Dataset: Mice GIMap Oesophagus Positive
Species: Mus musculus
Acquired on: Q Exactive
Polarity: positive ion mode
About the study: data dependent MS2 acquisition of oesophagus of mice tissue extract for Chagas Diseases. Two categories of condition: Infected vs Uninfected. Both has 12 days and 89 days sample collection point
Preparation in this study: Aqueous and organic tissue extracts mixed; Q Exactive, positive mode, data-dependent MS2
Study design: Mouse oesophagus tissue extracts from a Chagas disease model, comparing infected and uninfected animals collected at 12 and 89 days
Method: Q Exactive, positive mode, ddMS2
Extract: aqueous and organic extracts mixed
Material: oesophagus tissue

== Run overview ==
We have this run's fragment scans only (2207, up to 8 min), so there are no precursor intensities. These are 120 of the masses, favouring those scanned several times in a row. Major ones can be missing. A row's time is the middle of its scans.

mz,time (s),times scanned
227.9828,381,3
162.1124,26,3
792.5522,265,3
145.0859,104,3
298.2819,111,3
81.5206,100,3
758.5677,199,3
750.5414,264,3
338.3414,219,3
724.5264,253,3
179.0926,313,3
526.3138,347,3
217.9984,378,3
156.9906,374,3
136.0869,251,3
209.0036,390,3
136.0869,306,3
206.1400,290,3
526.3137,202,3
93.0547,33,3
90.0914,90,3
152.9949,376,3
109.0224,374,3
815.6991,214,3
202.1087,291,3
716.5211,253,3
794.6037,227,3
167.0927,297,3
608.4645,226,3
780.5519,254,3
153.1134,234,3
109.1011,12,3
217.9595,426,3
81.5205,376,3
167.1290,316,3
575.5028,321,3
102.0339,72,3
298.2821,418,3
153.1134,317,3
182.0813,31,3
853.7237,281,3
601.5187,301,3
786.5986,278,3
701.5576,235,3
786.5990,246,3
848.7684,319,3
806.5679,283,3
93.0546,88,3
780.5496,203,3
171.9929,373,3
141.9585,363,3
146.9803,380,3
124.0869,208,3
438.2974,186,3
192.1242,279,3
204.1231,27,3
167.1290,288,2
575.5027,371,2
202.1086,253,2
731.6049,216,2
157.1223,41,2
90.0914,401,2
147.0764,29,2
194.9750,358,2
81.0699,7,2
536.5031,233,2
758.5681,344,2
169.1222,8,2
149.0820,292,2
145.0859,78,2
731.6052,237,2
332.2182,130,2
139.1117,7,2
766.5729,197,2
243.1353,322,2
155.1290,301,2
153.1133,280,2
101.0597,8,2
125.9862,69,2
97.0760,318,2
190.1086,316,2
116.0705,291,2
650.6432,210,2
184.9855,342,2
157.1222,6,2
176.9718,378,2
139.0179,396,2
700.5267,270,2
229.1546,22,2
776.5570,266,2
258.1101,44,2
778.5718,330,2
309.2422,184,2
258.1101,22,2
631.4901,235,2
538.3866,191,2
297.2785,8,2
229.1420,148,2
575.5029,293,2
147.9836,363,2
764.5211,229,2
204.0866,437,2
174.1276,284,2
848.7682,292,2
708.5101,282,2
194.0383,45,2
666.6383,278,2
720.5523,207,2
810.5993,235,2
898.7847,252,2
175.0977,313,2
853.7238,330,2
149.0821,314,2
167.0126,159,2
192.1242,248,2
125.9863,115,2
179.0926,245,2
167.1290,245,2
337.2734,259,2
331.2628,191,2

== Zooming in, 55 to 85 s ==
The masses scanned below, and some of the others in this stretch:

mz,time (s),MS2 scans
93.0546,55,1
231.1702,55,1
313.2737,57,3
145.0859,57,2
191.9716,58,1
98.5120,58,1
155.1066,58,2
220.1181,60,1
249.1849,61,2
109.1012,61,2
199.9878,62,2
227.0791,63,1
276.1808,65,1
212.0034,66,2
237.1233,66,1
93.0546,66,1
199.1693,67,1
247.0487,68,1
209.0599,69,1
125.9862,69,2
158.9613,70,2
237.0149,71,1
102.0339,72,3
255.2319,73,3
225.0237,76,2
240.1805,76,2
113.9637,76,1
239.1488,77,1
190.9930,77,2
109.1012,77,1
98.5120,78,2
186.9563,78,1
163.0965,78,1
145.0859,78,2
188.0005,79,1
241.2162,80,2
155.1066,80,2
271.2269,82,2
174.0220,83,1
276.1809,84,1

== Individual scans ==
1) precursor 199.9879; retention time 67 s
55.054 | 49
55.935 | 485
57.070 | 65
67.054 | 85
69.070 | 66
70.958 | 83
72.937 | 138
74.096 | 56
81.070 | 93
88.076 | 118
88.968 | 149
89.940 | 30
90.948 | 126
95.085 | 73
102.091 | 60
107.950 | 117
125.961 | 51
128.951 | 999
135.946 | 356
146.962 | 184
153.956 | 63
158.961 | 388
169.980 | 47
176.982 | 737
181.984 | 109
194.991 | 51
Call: Reads as inorganic or metal-containing ion.

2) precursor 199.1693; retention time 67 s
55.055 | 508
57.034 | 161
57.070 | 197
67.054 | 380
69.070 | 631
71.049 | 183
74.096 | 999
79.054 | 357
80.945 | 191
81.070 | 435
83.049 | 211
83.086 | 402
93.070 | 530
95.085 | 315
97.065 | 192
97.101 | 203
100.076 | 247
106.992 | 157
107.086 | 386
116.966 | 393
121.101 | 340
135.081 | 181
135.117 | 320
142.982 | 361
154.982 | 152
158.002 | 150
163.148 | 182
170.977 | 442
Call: Neutral losses: 2 H2O to 163.148. Assigned product ions: 107.086 C8H11+, 93.070 C7H9+, 83.086 C6H11+, 81.070 C6H9+, 69.070 C5H9+, 55.055 C4H7+. Ion formula C12H23O2+; adduct and structure open.

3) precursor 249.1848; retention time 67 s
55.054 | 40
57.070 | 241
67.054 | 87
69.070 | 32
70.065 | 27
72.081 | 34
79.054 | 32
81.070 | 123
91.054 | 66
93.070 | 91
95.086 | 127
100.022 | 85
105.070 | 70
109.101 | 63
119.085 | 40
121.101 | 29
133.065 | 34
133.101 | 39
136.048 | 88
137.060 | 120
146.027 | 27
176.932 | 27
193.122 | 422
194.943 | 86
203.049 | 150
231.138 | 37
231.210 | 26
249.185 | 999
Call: Neutral losses: C4H8 to 193.122. Assigned ions: 193.122 C12H17O2+, 95.086 C7H11+, 81.070 C6H9+, 57.070 C4H9+. Likely formula C16H24O2 ([M+H]+, ion C16H25O2+).
Candidates for C16H24O2 [M+H]+, with the chance of each: 5-nonyl-1,3-benzodioxole, CCCCCCCCCc1ccc2c(c1)OCO2: 7%; 5,7-ditert-butyl-2,3-dihydro-1,4-benzodioxine, CC(C)(C)c1cc2c(c(C(C)(C)C)c1)OCCO2: 3%; 6,7-ditert-butyl-2,3-dihydro-1,4-benzodioxine, CC(C)(C)c1cc2c(cc1C(C)(C)C)OCCO2: 3%; something else: 87%

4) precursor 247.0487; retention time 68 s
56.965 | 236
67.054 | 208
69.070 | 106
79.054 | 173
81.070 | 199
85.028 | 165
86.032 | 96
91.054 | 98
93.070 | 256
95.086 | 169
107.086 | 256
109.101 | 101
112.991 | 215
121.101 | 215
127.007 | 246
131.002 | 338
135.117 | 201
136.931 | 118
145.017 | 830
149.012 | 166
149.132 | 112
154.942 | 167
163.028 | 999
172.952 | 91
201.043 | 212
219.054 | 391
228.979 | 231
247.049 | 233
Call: Probably not a sample metabolite as such: calcium adduct ion, CaC8H15O6+.

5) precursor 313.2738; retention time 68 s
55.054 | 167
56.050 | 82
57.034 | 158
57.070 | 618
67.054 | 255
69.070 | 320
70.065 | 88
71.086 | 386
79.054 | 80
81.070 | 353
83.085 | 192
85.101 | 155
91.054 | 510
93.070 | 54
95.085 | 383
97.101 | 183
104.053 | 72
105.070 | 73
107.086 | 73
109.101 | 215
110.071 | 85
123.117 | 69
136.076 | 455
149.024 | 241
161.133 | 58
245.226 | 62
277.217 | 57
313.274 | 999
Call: By mass alone: 95.085 C7H11+, 91.054 C7H7+, 81.070 C6H9+, 71.086 C5H11+, 57.070 C4H9+. No formula scored well. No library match.

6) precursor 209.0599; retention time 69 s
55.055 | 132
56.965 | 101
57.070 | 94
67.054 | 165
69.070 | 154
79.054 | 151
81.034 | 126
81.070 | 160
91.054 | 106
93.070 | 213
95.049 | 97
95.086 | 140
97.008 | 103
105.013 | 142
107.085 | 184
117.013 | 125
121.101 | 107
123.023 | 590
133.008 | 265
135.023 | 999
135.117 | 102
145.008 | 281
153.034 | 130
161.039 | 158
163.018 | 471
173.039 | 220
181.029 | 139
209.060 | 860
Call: Neutral losses: C2H4 to 181.029, 2 H2O to 173.039, C2H6O to 163.018. By mass alone: 69.070 C5H9+, 67.054 C5H7+, 57.070 C4H9+, 55.055 C4H7+. Tentative formulas, best first: C14H9O2+ 0.90. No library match.

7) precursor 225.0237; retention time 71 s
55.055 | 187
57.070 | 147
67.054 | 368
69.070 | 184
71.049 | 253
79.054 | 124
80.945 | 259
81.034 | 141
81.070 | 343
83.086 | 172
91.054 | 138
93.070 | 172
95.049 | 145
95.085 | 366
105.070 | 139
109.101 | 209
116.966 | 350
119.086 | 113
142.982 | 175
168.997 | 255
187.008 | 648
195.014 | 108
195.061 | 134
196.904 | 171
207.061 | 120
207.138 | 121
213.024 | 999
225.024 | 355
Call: Neutral losses: CH2O to 195.014. Tentative formulas, best first: C9H12Cl2FO+ 0.77; C6H9O9+ 0.21. Assuming C9H12Cl2FO+: fragments: 95.085 C7H11+, 67.054 C5H7+. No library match.

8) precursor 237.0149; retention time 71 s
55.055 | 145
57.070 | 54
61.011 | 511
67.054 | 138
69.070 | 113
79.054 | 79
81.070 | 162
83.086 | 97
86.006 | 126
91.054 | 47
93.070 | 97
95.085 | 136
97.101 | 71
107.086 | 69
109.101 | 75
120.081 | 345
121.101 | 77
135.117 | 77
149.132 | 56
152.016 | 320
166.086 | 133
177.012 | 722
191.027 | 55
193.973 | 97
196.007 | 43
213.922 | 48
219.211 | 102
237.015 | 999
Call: Assigned product ions: 177.012 C8H5N2OS+, 61.011 C2H5S+. Tentatively 2-(4,5-dihydro-1,3-thiazol-2-yl)-1,3-benzothiazol-6-ol, Oc1ccc2nc(C3=NCCS3)sc2c1 (C10H8N2OS2, [M+H]+). Class: Benzothiazoles.
Candidates for C10H8N2OS2 [M+H]+, with the chance of each: 2-(4,5-dihydro-1,3-thiazol-2-yl)-1,3-benzothiazol-6-ol, Oc1ccc2nc(C3=NCCS3)sc2c1: 51%; 2-(4,5-dihydro-1,3-thiazol-2-yl)-1,2-benzothiazol-3-one, O=c1c2ccccc2sn1C1=NCCS1: 4%; 2-(4,5-dihydro-1,3-thiazol-2-yl)-1,3-benzothiazol-4-ol, Oc1cccc2sc(C3=NCCS3)nc12: 4%; something else: 41%

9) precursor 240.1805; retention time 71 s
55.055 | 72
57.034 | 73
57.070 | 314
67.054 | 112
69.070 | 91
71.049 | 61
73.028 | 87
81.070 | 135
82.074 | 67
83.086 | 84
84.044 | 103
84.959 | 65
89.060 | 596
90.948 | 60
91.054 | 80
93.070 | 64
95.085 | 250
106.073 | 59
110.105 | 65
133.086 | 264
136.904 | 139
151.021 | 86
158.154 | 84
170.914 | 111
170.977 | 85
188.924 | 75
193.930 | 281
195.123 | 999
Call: Neutral losses: C2H7N to 195.123. Ion formula probably C10H26NO5+. The call may need more than this one scan.
Candidates for C10H22O5 [M+NH4]+, with the chance of each: 3,6,9,12-Tetraoxatetradecan-1-ol, CCOCCOCCOCCOCCO: 36%; something else: 64%

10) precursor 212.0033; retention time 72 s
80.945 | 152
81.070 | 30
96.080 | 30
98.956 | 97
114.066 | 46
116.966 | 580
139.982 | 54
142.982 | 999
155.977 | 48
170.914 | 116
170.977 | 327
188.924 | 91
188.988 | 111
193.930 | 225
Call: Reads as inorganic or metal-containing ion. This scan alone may not settle the call.

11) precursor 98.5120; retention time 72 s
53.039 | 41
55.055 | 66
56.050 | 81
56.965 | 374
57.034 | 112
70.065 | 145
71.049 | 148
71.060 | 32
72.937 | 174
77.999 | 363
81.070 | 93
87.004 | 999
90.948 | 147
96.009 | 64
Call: No formula scored well. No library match.

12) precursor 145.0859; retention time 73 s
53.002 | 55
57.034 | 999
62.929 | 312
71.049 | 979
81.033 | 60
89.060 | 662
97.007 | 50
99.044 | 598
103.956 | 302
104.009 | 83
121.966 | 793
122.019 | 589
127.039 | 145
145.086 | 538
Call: Neutral losses: C2H6O to 99.044. Peaks explained: 71.049 C4H7O+, 57.034 C3H5O+. Ion formula C7H13O3+; adduct and structure open.
Candidates, with the chance of each: 1-butyrylglycerol, CCCC(=O)OCC(O)CO as [M+H-H2O]+: 21%; 3-oxopropyl butanoate, CCCC(=O)OCCC=O as [M+H]+: 3%; something else: 76%

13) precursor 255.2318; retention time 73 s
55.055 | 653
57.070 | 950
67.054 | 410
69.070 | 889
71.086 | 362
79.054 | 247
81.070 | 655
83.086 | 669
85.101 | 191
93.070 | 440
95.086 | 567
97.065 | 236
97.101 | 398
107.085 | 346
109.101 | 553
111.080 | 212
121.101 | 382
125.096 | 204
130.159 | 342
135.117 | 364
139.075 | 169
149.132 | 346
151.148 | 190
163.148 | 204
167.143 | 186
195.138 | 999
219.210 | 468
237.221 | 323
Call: Neutral losses: H2O to 237.221, 2 H2O to 219.210. Fragment formulas: 83.086 C6H11+, 69.070 C5H9+, 57.070 C4H9+. Ion formula C16H31O2+; adduct and structure open. Class: Fatty Acyls.

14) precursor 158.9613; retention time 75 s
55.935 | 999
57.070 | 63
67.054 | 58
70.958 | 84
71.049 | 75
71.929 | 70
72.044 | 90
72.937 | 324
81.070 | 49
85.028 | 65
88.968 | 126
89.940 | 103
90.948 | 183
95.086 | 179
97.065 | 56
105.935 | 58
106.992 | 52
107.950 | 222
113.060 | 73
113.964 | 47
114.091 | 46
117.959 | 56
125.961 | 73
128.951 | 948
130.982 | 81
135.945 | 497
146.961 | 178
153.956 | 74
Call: Reads as salt cluster ion.

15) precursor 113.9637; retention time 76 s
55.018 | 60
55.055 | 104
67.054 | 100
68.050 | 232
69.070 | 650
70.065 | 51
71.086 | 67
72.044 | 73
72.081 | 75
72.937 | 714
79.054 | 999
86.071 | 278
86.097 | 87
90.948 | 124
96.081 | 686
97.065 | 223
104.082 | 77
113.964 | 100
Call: Probably not a sample metabolite as such: iron adduct ion, FeC2H4NO+.

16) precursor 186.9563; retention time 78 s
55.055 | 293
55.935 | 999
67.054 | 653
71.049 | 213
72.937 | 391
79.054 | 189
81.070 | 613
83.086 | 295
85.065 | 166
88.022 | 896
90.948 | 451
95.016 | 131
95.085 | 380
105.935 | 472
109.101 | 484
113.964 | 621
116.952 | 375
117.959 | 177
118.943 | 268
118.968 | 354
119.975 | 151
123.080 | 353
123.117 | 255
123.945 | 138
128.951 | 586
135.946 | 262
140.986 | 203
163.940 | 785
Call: Reads as inorganic or metal-containing ion.

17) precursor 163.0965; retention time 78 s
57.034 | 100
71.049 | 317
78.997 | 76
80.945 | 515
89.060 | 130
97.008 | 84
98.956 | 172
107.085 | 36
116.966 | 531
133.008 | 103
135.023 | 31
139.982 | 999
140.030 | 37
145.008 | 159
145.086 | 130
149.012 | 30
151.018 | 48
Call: Neutral losses: H2O to 145.086. Assigned ions: 145.086 C7H13O3+, 71.049 C4H7O+. Ion formula C7H15O4+; adduct and structure open. Some main peaks are unassigned, so the spectrum may be mixed.

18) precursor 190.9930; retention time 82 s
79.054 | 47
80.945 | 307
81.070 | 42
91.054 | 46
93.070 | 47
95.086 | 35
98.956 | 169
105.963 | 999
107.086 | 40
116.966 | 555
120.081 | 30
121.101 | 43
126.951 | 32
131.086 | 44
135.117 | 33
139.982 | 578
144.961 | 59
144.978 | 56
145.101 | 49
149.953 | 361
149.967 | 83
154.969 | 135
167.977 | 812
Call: Reads as inorganic or metal-containing ion.

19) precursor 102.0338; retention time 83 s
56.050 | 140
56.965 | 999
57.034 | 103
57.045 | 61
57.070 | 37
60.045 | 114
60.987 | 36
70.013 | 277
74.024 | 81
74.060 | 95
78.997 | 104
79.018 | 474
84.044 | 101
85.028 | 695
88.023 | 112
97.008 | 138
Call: No formula scored well. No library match.

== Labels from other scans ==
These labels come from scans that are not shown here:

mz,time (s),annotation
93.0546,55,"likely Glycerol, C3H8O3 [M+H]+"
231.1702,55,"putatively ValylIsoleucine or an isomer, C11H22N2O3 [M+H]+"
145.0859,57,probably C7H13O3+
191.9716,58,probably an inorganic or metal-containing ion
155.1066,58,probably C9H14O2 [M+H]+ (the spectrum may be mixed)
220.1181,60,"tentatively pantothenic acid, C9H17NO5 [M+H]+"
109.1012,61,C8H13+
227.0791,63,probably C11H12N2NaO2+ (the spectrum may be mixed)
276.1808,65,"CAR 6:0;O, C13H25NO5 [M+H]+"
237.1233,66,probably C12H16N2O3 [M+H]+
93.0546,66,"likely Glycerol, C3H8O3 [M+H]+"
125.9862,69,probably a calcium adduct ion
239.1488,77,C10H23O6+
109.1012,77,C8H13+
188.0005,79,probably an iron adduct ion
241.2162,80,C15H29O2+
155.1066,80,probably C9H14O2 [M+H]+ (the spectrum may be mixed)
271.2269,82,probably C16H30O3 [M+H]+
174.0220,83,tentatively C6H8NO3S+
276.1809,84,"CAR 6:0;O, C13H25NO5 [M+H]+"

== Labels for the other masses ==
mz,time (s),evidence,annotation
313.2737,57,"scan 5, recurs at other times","no label (perhaps background, or a peak's tail)"
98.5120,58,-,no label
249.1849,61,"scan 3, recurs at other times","probably C16H24O2 [M+H]+ (perhaps background, or a peak's tail)"
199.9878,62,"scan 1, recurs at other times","probably an inorganic or metal-containing ion (perhaps background, or a peak's tail)"
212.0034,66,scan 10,probably an inorganic or metal-containing ion
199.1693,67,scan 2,C12H23O2+
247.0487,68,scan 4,probably a calcium adduct ion
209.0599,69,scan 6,no label
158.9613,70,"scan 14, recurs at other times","probably a salt cluster ion (perhaps background, or a peak's tail)"
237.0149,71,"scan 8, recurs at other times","tentatively 2-(4,5-dihydro-1,3-thiazol-2-yl)-1,3-benzothiazol-6-ol, C10H8N2OS2 [M+H]+ (perhaps background, or a peak's tail)"
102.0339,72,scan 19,no label
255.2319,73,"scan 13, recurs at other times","C16H31O2+ (perhaps background, or a peak's tail)"
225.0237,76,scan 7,no label
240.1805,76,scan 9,tentatively C10H26NO5+
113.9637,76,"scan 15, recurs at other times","probably an iron adduct ion (perhaps background, or a peak's tail)"
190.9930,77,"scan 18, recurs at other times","probably an inorganic or metal-containing ion (perhaps background, or a peak's tail)"
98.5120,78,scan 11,no label
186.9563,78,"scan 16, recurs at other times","probably an inorganic or metal-containing ion (perhaps background, or a peak's tail)"
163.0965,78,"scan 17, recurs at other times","probably C7H15O4+ (the spectrum may be mixed) (perhaps background, or a peak's tail)"
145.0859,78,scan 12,C7H13O3+